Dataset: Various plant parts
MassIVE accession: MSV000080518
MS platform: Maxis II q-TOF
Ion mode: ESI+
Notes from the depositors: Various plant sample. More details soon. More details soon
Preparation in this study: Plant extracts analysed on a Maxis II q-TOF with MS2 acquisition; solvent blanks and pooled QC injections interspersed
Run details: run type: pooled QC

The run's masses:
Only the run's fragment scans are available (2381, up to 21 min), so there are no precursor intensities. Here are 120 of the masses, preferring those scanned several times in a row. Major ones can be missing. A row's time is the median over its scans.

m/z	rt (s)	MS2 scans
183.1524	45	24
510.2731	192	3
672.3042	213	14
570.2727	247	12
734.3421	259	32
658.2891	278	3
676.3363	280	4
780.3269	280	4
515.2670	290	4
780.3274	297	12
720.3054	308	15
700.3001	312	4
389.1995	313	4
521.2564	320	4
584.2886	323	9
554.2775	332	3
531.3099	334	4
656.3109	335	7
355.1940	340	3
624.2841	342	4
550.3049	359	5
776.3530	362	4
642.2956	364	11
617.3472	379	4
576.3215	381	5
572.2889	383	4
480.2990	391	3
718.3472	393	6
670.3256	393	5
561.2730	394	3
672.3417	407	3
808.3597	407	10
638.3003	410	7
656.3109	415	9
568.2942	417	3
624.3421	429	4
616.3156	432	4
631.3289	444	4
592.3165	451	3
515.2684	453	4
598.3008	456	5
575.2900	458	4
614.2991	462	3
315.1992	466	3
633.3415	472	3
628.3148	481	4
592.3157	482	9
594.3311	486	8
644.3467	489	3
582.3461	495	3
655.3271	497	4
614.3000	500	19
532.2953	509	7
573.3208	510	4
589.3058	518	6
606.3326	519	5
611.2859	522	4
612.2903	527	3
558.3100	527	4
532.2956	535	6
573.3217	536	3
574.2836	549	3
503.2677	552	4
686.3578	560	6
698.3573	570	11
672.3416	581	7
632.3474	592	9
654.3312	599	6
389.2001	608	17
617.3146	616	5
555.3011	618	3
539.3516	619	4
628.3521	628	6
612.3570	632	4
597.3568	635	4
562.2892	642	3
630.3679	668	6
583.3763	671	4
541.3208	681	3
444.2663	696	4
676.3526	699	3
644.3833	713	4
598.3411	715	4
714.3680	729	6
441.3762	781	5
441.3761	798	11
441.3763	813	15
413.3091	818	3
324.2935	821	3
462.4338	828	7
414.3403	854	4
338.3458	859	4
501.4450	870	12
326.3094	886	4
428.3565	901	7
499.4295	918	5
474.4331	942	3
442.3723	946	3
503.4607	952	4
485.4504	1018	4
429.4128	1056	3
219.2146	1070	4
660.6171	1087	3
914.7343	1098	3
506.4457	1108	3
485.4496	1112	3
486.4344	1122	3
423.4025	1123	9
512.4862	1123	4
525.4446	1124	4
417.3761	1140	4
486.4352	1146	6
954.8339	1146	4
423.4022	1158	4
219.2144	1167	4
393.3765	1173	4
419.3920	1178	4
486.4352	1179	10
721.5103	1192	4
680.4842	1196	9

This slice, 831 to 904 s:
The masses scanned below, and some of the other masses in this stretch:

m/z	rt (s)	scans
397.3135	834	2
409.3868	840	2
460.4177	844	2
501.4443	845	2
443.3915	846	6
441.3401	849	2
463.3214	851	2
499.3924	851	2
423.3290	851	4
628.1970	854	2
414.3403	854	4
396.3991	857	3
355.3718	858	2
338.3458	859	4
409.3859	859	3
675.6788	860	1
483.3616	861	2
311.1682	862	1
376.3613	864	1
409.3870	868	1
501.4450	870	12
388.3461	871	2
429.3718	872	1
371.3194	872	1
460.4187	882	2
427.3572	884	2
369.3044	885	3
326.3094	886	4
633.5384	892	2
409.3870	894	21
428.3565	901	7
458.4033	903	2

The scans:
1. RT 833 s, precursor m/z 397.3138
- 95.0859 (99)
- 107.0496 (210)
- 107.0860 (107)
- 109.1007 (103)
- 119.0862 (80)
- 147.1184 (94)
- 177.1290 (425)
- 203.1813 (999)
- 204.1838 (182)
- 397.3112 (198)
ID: [M+H]+ of C27H40O2; a weak lead is delta-Tocotrienol, CC(C)=CCCC(C)=CCCC(C)=CCCC1(C)CCc2cc(O)cc(C)c2O1 or something close to it. This scan alone may not settle the call.
Ranked candidates for C27H40O2 [M+H]+: delta-Tocotrienol, CC(C)=CCCC(C)=CCCC(C)=CCCC1(C)CCc2cc(O)cc(C)c2O1 (0.16) | not listed (0.84)
Assigned peaks: 95.0859 C7H11+ | 107.0496 C7H7O+ | 107.0860 C8H11+ | 109.1007 C8H13+ | 119.0862 C9H11+ | 147.1184 C11H15+ | 177.1290 C12H17O+ | 203.1813 C15H23+ | 397.3112 C27H41O2+ precursor

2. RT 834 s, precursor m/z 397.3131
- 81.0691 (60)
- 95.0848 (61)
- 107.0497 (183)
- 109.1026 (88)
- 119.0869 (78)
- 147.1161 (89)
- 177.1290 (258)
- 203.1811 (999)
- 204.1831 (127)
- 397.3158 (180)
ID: [M+H]+ of C27H40O2; probably delta-Tocotrienol, CC(C)=CCCC(C)=CCCC(C)=CCCC1(C)CCc2cc(O)cc(C)c2O1 or a near isomer. Likely class: Prenol lipids. This scan alone may not settle the call.
Ranked candidates for C27H40O2 [M+H]+: delta-Tocotrienol, CC(C)=CCCC(C)=CCCC(C)=CCCC1(C)CCc2cc(O)cc(C)c2O1 (0.18) | not listed (0.82)
Assigned peaks: 81.0691 C6H9+ | 95.0848 C7H11+ | 107.0497 C7H7O+ | 109.1026 C8H13+ | 119.0869 C9H11+ | 147.1161 C11H15+ | 177.1290 C12H17O+ | 203.1811 C15H23+

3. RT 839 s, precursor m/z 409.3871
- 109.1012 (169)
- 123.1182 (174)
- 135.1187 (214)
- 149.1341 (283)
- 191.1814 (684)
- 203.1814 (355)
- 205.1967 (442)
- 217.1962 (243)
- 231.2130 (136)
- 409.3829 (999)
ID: The ion is C30H49+. May be an in-source fragment.
Assigned peaks: 109.1012 C8H13+ | 123.1182 C9H15+ | 203.1814 C15H23+ | 205.1967 C15H25+ | 217.1962 C16H25+ | 231.2130 C17H27+ | 409.3829 C30H49+ precursor

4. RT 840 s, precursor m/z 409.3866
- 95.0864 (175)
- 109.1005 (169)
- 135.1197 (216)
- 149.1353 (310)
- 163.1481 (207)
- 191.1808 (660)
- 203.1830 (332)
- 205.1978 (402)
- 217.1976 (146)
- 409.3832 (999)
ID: The ion is C30H49+. May be an in-source fragment.
Assigned peaks: 95.0864 C7H11+ | 109.1005 C8H13+ | 163.1481 C12H19+ | 191.1808 C14H23+ | 409.3832 C30H49+ precursor

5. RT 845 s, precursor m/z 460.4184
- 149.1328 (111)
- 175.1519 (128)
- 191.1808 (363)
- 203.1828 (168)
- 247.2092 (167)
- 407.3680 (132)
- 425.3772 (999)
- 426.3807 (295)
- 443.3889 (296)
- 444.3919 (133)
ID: C30H54NO2+; most likely C30H50O2 as [M+NH4]+. No structure assigned.
Assigned peaks: 149.1328 C11H17+ | 191.1808 C14H23+ | 407.3680 C30H47+ (loss of 2 H2O + NH3) | 425.3772 C30H49O+ (loss of H2O + NH3) | 443.3889 C30H51O2+ (loss of NH3)

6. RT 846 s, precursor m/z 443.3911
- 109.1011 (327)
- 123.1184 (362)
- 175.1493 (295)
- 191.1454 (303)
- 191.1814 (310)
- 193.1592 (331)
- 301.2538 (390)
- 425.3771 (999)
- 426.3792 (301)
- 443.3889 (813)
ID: Appears at about the same time as scan 5, and the two masses fit one molecule, C30H50O2, as [M+NH4]+ there and [M+H]+ here. The ion is then C30H51O2+.
Ranked candidates for C30H50O2 [M+H]+: 29-Hydroxyfriedelan-3-one, CC1C(=O)CCC2C1(C)CCC1C2(C)CCC2(C)C3CC(C)(CO)CCC3(C)CCC12C (0.06) | CERIN, CC1C(=O)C(O)CC2C1(C)CCC1C2(C)CCC2(C)C3CC(C)(C)CCC3(C)CCC12C (0.04) | not listed (0.90)
Assigned peaks: 109.1011 C8H13+ | 123.1184 C9H15+ | 175.1493 C13H19+ | 193.1592 C13H21O+ | 301.2538 C21H33O+ | 425.3771 C30H49O+ (loss of H2O) | 443.3889 C30H51O2+ precursor

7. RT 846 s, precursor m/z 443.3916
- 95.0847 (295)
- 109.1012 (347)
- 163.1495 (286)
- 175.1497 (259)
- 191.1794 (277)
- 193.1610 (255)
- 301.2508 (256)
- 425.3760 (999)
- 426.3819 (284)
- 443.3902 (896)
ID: Appears at about the same time as scan 5, and the two masses fit one molecule, C30H50O2, as [M+NH4]+ there and [M+H]+ here. So this ion is probably C30H51O2+.
Ranked candidates for C30H50O2 [M+H]+: 29-Hydroxyfriedelan-3-one, CC1C(=O)CCC2C1(C)CCC1C2(C)CCC2(C)C3CC(C)(CO)CCC3(C)CCC12C (0.06) | CERIN, CC1C(=O)C(O)CC2C1(C)CCC1C2(C)CCC2(C)C3CC(C)(C)CCC3(C)CCC12C (0.04) | not listed (0.90)
Assigned peaks: 95.0847 C7H11+ | 109.1012 C8H13+ | 163.1495 C12H19+ | 175.1497 C13H19+ | 191.1794 C14H23+ | 301.2508 C21H33O+ | 425.3760 C30H49O+ (loss of H2O) | 443.3902 C30H51O2+ precursor

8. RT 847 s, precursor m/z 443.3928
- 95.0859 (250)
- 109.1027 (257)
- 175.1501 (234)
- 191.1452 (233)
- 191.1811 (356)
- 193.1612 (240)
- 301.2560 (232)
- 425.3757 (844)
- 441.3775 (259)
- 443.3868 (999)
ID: Comes out with scan 5, and the two masses fit one molecule, C30H50O2, as [M+NH4]+ there and [M+H]+ here. The ion is then C30H51O2+.
Ranked candidates for C30H50O2 [M+H]+: 29-Hydroxyfriedelan-3-one, CC1C(=O)CCC2C1(C)CCC1C2(C)CCC2(C)C3CC(C)(CO)CCC3(C)CCC12C (0.06) | CERIN, CC1C(=O)C(O)CC2C1(C)CCC1C2(C)CCC2(C)C3CC(C)(C)CCC3(C)CCC12C (0.04) | not listed (0.90)
Assigned peaks: 95.0859 C7H11+ | 109.1027 C8H13+ | 191.1811 C14H23+ | 425.3757 C30H49O+ (loss of H2O) | 443.3868 C30H51O2+ precursor

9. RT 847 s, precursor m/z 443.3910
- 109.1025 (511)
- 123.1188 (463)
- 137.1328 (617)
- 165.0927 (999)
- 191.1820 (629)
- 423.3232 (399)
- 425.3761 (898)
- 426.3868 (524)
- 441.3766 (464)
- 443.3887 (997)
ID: Appears at about the same time as scan 5, and together they fit one molecule, C30H50O2, as [M+NH4]+ there and [M+H]+ here. The ion is then C30H51O2+.
Assigned peaks: 109.1025 C8H13+ | 137.1328 C10H17+ | 425.3761 C30H49O+ (loss of H2O) | 443.3887 C30H51O2+ precursor

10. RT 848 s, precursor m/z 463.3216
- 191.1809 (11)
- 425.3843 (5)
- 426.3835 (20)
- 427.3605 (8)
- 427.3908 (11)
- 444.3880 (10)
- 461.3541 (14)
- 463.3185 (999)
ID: The ion is C29H44NaO3+. Another ion of the same compound would help confirm this.

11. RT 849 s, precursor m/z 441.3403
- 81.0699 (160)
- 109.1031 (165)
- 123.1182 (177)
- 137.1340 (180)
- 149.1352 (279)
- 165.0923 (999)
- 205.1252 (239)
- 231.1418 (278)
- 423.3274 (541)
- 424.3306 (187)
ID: C29H45O3+; most likely C29H44O3 as [M+H]+. No structure assigned.
Ranked candidates for C29H44O3 [M+H]+: Vatiquinone, CC(C)=CCCC(C)=CCCC(C)=CCCC(C)(O)CCC1=C(C)C(=O)C(C)=C(C)C1=O (0.18) | 13'-hydroxy-alpha-tocotrienol, CC(=CCCC(C)=CCCC(C)=CCCC1(C)CCc2c(C)c(O)c(C)c(C)c2O1)CO (0.06) | not listed (0.76)
Assigned peaks: 81.0699 C6H9+ | 123.1182 C9H15+ | 137.1340 C10H17+ | 165.0923 C10H13O2+ | 423.3274 C29H43O2+ (loss of H2O)

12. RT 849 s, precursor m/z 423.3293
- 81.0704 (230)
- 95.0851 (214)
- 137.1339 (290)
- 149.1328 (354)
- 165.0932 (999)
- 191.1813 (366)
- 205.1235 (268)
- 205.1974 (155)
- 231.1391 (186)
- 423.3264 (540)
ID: Appears at about the same time as scan 11, and together they fit one molecule, C29H44O3, as [M+H]+ there and [M+H-H2O]+ here. That would make the ion C29H43O2+.
Assigned peaks: 81.0704 C6H9+ | 95.0851 C7H11+ | 137.1339 C10H17+ | 149.1328 C11H17+ | 191.1813 C14H23+ | 205.1235 C13H17O2+ | 231.1391 C15H19O2+ | 423.3264 C29H43O2+ precursor

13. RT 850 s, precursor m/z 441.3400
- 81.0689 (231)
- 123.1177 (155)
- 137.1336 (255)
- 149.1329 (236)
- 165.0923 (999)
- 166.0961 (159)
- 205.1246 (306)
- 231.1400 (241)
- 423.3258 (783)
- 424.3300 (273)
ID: C29H45O3+; most likely C29H44O3 as [M+H]+. No structure assigned. Likely class: Prenol lipids.
Ranked candidates for C29H44O3 [M+H]+: Vatiquinone, CC(C)=CCCC(C)=CCCC(C)=CCCC(C)(O)CCC1=C(C)C(=O)C(C)=C(C)C1=O (0.18) | 13'-hydroxy-alpha-tocotrienol, CC(=CCCC(C)=CCCC(C)=CCCC1(C)CCc2c(C)c(O)c(C)c(C)c2O1)CO (0.06) | not listed (0.76)
Assigned peaks: 81.0689 C6H9+ | 123.1177 C9H15+ | 137.1336 C10H17+ | 149.1329 C11H17+ | 165.0923 C10H13O2+ | 231.1400 C15H19O2+ | 423.3258 C29H43O2+ (loss of H2O)

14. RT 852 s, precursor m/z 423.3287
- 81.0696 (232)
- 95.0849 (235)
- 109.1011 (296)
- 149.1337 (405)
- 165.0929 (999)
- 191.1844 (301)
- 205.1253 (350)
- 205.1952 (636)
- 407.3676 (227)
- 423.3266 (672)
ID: Comes out with scan 11, and the two masses fit one molecule, C29H44O3, as [M+H]+ there and [M+H-H2O]+ here. The ion is then C29H43O2+.
Assigned peaks: 81.0696 C6H9+ | 95.0849 C7H11+ | 109.1011 C8H13+ | 149.1337 C11H17+ | 205.1952 C15H25+ | 423.3266 C29H43O2+ precursor

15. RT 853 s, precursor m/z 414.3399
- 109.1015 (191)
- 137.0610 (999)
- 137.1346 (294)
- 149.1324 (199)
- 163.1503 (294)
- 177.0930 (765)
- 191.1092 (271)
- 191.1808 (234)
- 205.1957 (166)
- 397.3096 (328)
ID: [M+NH4]+ of C27H40O2; a weak lead is delta-Tocotrienol, CC(C)=CCCC(C)=CCCC(C)=CCCC1(C)CCc2cc(O)cc(C)c2O1 or something close to it.
Ranked candidates for C27H40O2 [M+NH4]+: delta-Tocotrienol, CC(C)=CCCC(C)=CCCC(C)=CCCC1(C)CCc2cc(O)cc(C)c2O1 (0.13) | CC(C)=CCCC(C)=CCCC(C)=CCCC1(C)CCc2cc(O)c(C)cc2O1 (0.05) | CC(C)=CCCC(C)=CCCC(C)=CCCC1(C)CCc2c(ccc(O)c2C)O1 (0.04) | CC(C)=CCCC(C)=CCCC(C)=CCCC1(C)CCc2c(C)ccc(O)c2O1 (0.03) | not listed (0.75)
Assigned peaks: 109.1015 C8H13+ | 137.0610 C8H9O2+ | 149.1324 C11H17+ | 191.1808 C14H23+ | 205.1957 C15H25+ | 397.3096 C27H41O2+ (loss of NH3)

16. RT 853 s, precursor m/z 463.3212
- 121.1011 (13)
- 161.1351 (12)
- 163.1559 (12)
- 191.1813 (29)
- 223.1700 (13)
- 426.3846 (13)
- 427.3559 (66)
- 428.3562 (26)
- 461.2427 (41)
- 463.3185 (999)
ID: Appears at about the same time as scan 11, and the two masses fit one molecule, C29H44O3, as [M+H]+ there and [M+Na]+ here. That would make the ion C29H44NaO3+.

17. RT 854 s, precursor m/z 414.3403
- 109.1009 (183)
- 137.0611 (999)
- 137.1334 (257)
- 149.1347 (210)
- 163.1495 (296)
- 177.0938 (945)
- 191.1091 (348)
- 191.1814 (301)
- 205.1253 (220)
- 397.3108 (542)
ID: [M+NH4]+ of C27H40O2; a weak lead is delta-Tocotrienol, CC(C)=CCCC(C)=CCCC(C)=CCCC1(C)CCc2cc(O)cc(C)c2O1 or something close to it.
Ranked candidates for C27H40O2 [M+NH4]+: delta-Tocotrienol, CC(C)=CCCC(C)=CCCC(C)=CCCC1(C)CCc2cc(O)cc(C)c2O1 (0.13) | CC(C)=CCCC(C)=CCCC(C)=CCCC1(C)CCc2cc(O)c(C)cc2O1 (0.05) | CC(C)=CCCC(C)=CCCC(C)=CCCC1(C)CCc2c(ccc(O)c2C)O1 (0.04) | CC(C)=CCCC(C)=CCCC(C)=CCCC1(C)CCc2c(C)ccc(O)c2O1 (0.03) | not listed (0.75)
Assigned peaks: 109.1009 C8H13+ | 137.0611 C8H9O2+ | 137.1334 C10H17+ | 163.1495 C12H19+ | 397.3108 C27H41O2+ (loss of NH3)

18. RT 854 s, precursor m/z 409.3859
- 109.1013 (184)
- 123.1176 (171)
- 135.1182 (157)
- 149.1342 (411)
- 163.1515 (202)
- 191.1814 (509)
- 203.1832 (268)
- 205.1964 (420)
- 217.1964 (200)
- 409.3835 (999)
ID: The ion at 205.1964 would be the monomer if this is a proton-bound dimer. Small ions: 135.1182 C10H15+, 123.1176 C9H15+.

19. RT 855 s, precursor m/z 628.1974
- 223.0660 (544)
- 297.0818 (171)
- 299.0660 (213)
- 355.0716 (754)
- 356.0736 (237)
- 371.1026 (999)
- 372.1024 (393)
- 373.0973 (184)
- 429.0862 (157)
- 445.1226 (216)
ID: Reads as siloxane background ion.

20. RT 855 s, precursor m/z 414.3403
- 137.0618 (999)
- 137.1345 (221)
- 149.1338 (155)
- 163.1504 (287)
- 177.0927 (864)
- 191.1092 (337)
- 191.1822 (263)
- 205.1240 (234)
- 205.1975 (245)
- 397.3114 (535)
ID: Mass differences fit NH3 to 397.3114. Small ions: 149.1338 C11H17+. Candidate ion formulas, none certain: C24H48NO2S+, score 0.18.

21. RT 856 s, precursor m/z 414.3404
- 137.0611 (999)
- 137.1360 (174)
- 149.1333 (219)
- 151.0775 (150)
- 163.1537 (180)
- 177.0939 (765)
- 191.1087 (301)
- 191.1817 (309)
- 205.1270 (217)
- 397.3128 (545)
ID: Mass differences fit NH3 to 397.3128. Small ions: 163.1537 C6H19N4O+, 149.1333 C11H17+. Candidate ion formulas, none certain: C24H48NO2S+, score 0.19.

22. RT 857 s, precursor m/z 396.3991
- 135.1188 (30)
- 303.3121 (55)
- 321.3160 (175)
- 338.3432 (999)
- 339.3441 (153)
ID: Tentative composition C24H50N3O+. Another ion of the same compound would help confirm this.
Assigned peaks: 321.3160 C22H41O+ (loss of C2H9N3) | 338.3432 C22H44NO+ (loss of C2H6N2)

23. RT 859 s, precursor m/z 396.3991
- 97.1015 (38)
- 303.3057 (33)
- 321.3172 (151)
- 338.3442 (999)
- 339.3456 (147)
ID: Tentative composition C24H50N3O+. Another ion of the same compound would help confirm this.
Assigned peaks: 321.3172 C22H41O+ (loss of C2H9N3) | 338.3442 C22H44NO+ (loss of C2H6N2)

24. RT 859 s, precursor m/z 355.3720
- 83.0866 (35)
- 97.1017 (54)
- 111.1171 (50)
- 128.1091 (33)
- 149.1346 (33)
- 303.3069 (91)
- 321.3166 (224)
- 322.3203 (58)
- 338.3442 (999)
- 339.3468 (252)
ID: Tentatively the lipid FA 22:1 amide (C22H43NO, [M+NH4]+). Another ion of the same compound would help confirm this.
Assigned peaks: 97.1017 C7H13+ | 111.1171 C8H15+ | 338.3442 C22H44NO+ (loss of NH3)

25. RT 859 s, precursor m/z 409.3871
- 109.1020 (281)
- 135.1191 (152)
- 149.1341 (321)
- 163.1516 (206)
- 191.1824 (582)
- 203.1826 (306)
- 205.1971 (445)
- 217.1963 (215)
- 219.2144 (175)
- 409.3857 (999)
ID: Tentative composition C30H49+. This scan alone may not settle the call.

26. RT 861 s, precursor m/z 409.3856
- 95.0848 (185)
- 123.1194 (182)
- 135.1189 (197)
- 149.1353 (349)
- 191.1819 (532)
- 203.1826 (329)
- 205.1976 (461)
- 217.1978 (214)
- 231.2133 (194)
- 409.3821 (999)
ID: Tentative composition C30H49+. This scan alone may not settle the call. Much of the strong signal is not assigned to this ion.

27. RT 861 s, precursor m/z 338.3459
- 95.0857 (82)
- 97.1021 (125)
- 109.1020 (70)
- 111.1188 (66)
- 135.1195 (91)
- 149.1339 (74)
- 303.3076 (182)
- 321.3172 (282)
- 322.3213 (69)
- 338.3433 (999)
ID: Comes out with scan 24, and together they fit one molecule, C22H43NO, as [M+NH4]+ there and [M+H]+ here. So this ion is probably C22H44NO+.
Assigned peaks: 95.0857 C7H11+ | 97.1021 C7H13+ | 109.1020 C8H13+ | 149.1339 C11H17+ | 321.3172 C22H41O+ (loss of NH3) | 338.3433 C22H44NO+ precursor

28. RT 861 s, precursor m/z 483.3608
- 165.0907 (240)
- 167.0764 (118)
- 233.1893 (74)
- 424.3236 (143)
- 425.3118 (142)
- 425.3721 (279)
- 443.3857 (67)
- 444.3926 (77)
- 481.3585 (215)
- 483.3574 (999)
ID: No annotation.

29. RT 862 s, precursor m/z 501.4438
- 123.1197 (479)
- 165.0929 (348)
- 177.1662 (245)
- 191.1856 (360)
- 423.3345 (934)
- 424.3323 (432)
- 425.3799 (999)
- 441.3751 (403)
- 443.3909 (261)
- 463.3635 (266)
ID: Not annotated.

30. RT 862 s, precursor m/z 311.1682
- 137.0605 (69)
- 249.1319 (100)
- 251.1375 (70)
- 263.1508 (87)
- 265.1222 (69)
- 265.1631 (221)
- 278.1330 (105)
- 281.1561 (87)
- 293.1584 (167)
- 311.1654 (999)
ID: Mass differences fit H2O to 293.1584, CH2O to 281.1561, CH2O2 to 265.1631. Candidate ion formulas, none certain: C13H27O8+, score 0.75; C17H27O3S+, score 0.25. Top candidate: [M+H]+ of C13H26O8. Assuming C13H27O8+: fragments: 293.1584 C13H25O7+, 281.1561 C12H25O7+, 265.1631 C12H25O6+, 263.1508 C12H23O6+, 249.1319 C11H21O6+, 137.0605 C8H9O2+.

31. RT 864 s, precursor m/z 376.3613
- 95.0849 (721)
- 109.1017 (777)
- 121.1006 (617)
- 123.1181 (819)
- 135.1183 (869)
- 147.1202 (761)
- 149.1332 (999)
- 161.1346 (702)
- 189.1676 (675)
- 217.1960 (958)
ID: C25H46NO+; most likely C25H42O as [M+NH4]+. No structure assigned.
Assigned peaks: 95.0849 C7H11+ | 109.1017 C8H13+ | 121.1006 C9H13+ | 123.1181 C9H15+ | 135.1183 C10H15+ | 149.1332 C11H17+ | 217.1960 C16H25+

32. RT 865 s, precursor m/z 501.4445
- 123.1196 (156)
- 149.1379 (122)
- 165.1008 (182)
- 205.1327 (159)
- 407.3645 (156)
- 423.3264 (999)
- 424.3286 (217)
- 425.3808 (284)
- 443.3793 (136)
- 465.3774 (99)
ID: Small ions: 149.1379 C5H17N4O+.

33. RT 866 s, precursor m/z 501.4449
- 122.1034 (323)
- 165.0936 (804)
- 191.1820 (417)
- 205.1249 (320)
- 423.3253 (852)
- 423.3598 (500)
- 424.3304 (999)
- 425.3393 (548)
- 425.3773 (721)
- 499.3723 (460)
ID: No confident match or formula.

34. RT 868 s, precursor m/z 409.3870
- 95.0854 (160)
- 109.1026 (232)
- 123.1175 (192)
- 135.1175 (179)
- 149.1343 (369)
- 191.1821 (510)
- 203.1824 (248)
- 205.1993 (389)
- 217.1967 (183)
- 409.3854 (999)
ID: The ion is C30H49+. This scan alone may not settle the call.

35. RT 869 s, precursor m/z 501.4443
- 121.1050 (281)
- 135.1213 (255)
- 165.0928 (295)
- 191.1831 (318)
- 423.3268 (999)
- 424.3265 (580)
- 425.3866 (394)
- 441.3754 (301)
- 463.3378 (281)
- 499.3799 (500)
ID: No confident match or formula.

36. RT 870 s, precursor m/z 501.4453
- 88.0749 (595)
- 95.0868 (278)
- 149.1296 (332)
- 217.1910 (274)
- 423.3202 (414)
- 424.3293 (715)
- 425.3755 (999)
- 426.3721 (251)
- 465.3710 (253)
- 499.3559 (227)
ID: Small ions: 95.0868 C7H11+, 88.0749 C4H10NO+.

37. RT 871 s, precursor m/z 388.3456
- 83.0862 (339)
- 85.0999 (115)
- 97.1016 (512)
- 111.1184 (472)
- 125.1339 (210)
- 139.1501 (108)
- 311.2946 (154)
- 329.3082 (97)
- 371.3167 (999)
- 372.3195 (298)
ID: C22H46NO4+; most likely C22H42O4 as [M+NH4]+. No structure assigned. This scan alone may not settle the call.
Assigned peaks: 83.0862 C6H11+ | 85.0999 C6H13+ | 97.1016 C7H13+ | 111.1184 C8H15+ | 125.1339 C9H17+ | 311.2946 C20H39O2+ (loss of C2H7NO2) | 329.3082 C20H41O3+ (loss of C2H5NO) | 371.3167 C22H43O4+ (loss of NH3)

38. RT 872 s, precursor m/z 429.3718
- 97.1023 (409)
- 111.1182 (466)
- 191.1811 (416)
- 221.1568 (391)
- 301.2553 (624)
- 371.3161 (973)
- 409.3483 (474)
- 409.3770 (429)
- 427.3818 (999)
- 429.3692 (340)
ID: The ion is C29H49O2+. This scan alone may not settle the call.

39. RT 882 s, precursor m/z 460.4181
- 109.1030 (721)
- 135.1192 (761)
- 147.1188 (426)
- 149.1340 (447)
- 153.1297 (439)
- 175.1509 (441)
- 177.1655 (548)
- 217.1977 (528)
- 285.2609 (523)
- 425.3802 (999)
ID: The ion is C30H54NO2+.

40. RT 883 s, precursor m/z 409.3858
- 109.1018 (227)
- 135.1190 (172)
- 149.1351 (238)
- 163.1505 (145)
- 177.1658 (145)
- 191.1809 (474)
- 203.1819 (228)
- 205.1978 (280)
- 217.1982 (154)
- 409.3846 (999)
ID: Tentative composition C30H49+. This scan alone may not settle the call.

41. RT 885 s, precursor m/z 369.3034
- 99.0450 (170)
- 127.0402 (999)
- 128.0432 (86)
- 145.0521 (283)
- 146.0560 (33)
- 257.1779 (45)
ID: C22H41O4+; most likely C22H40O4 as [M+H]+. No structure assigned.
Assigned peaks: 99.0450 C5H7O2+ | 127.0402 C6H7O3+

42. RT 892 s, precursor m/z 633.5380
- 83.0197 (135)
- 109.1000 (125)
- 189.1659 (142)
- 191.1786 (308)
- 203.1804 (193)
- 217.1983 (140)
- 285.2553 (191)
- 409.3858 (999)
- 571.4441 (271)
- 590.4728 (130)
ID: No confident match or formula.

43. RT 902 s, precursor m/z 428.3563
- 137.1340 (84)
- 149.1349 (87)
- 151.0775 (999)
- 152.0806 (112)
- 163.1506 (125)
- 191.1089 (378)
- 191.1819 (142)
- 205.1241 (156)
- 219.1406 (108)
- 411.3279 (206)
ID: Tentative composition C28H46NO2+. Another ion of the same compound would help confirm this. Much of the strong signal is not assigned to this ion.

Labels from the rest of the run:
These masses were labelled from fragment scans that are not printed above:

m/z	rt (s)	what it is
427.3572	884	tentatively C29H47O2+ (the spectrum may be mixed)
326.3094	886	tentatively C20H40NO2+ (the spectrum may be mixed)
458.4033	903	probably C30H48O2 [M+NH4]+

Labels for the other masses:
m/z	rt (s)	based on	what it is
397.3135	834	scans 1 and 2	likely delta-Tocotrienol or an isomer, C27H40O2 [M+H]+
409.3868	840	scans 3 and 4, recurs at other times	probably C30H49+ (perhaps background, or a peak's tail)
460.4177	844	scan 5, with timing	probably [M+NH4]+ of the molecule that gives 443.3915 (C30H50O2)
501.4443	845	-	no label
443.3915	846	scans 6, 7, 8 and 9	probably C30H50O2 [M+H]+
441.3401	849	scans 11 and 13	probably C29H44O3 [M+H]+
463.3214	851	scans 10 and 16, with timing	probably [M+Na]+ of the molecule that gives 441.3401 (C29H44O3)
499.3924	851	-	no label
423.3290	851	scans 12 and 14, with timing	probably [M+H-H2O]+ of the molecule that gives 441.3401 (C29H44O3)
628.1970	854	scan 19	probably a siloxane background ion
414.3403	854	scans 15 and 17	tentatively delta-Tocotrienol or an isomer, C27H40O2 [M+NH4]+
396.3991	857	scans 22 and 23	tentatively C24H50N3O+
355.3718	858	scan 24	tentatively FA 22:1 amide, C22H43NO [M+NH4]+, usually a lab contaminant
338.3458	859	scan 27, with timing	probably [M+H]+ of the molecule that gives 355.3718 (tentatively FA 22:1 amide), usually a lab contaminant
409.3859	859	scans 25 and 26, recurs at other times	tentatively C30H49+ (perhaps background, or a peak's tail)
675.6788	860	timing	probably [2M+H]+ of the molecule that gives 355.3718 (tentatively FA 22:1 amide), usually a lab contaminant
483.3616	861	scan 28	no label
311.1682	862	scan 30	no label
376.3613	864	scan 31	probably C25H42O [M+NH4]+
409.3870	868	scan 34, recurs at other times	probably C30H49+ (perhaps background, or a peak's tail)
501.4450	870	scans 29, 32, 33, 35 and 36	no label
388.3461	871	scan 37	probably C22H42O4 [M+NH4]+
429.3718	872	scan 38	probably C29H49O2+
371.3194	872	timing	probably [M+H]+ of the molecule that gives 388.3461 (C22H42O4)
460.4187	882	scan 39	probably C30H54NO2+
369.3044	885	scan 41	probably C22H40O4 [M+H]+
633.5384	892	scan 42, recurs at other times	no label (perhaps background, or a peak's tail)
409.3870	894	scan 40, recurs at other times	tentatively C30H49+ (perhaps background, or a peak's tail)
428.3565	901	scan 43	tentatively C28H46NO2+ (the spectrum may be mixed)

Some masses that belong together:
- At 846 s, 2 masses probably come from one molecule, C30H50O2: 443.3915 [M+H]+ and 460.4177 [M+NH4]+.
- At 849 s, 3 masses probably come from one molecule, C29H44O3: 441.3401 [M+H]+, 463.3214 [M+Na]+ and 423.3290 [M+H-H2O]+.
- At 858 s, 3 masses probably come from one molecule, tentatively FA 22:1 amide (C22H43NO), usually a lab contaminant: 355.3718 [M+NH4]+, 338.3458 [M+H]+ and 675.6788 [2M+H]+.
- At 871 s, 2 masses probably come from one molecule, C22H42O4: 388.3461 [M+NH4]+ and 371.3194 [M+H]+.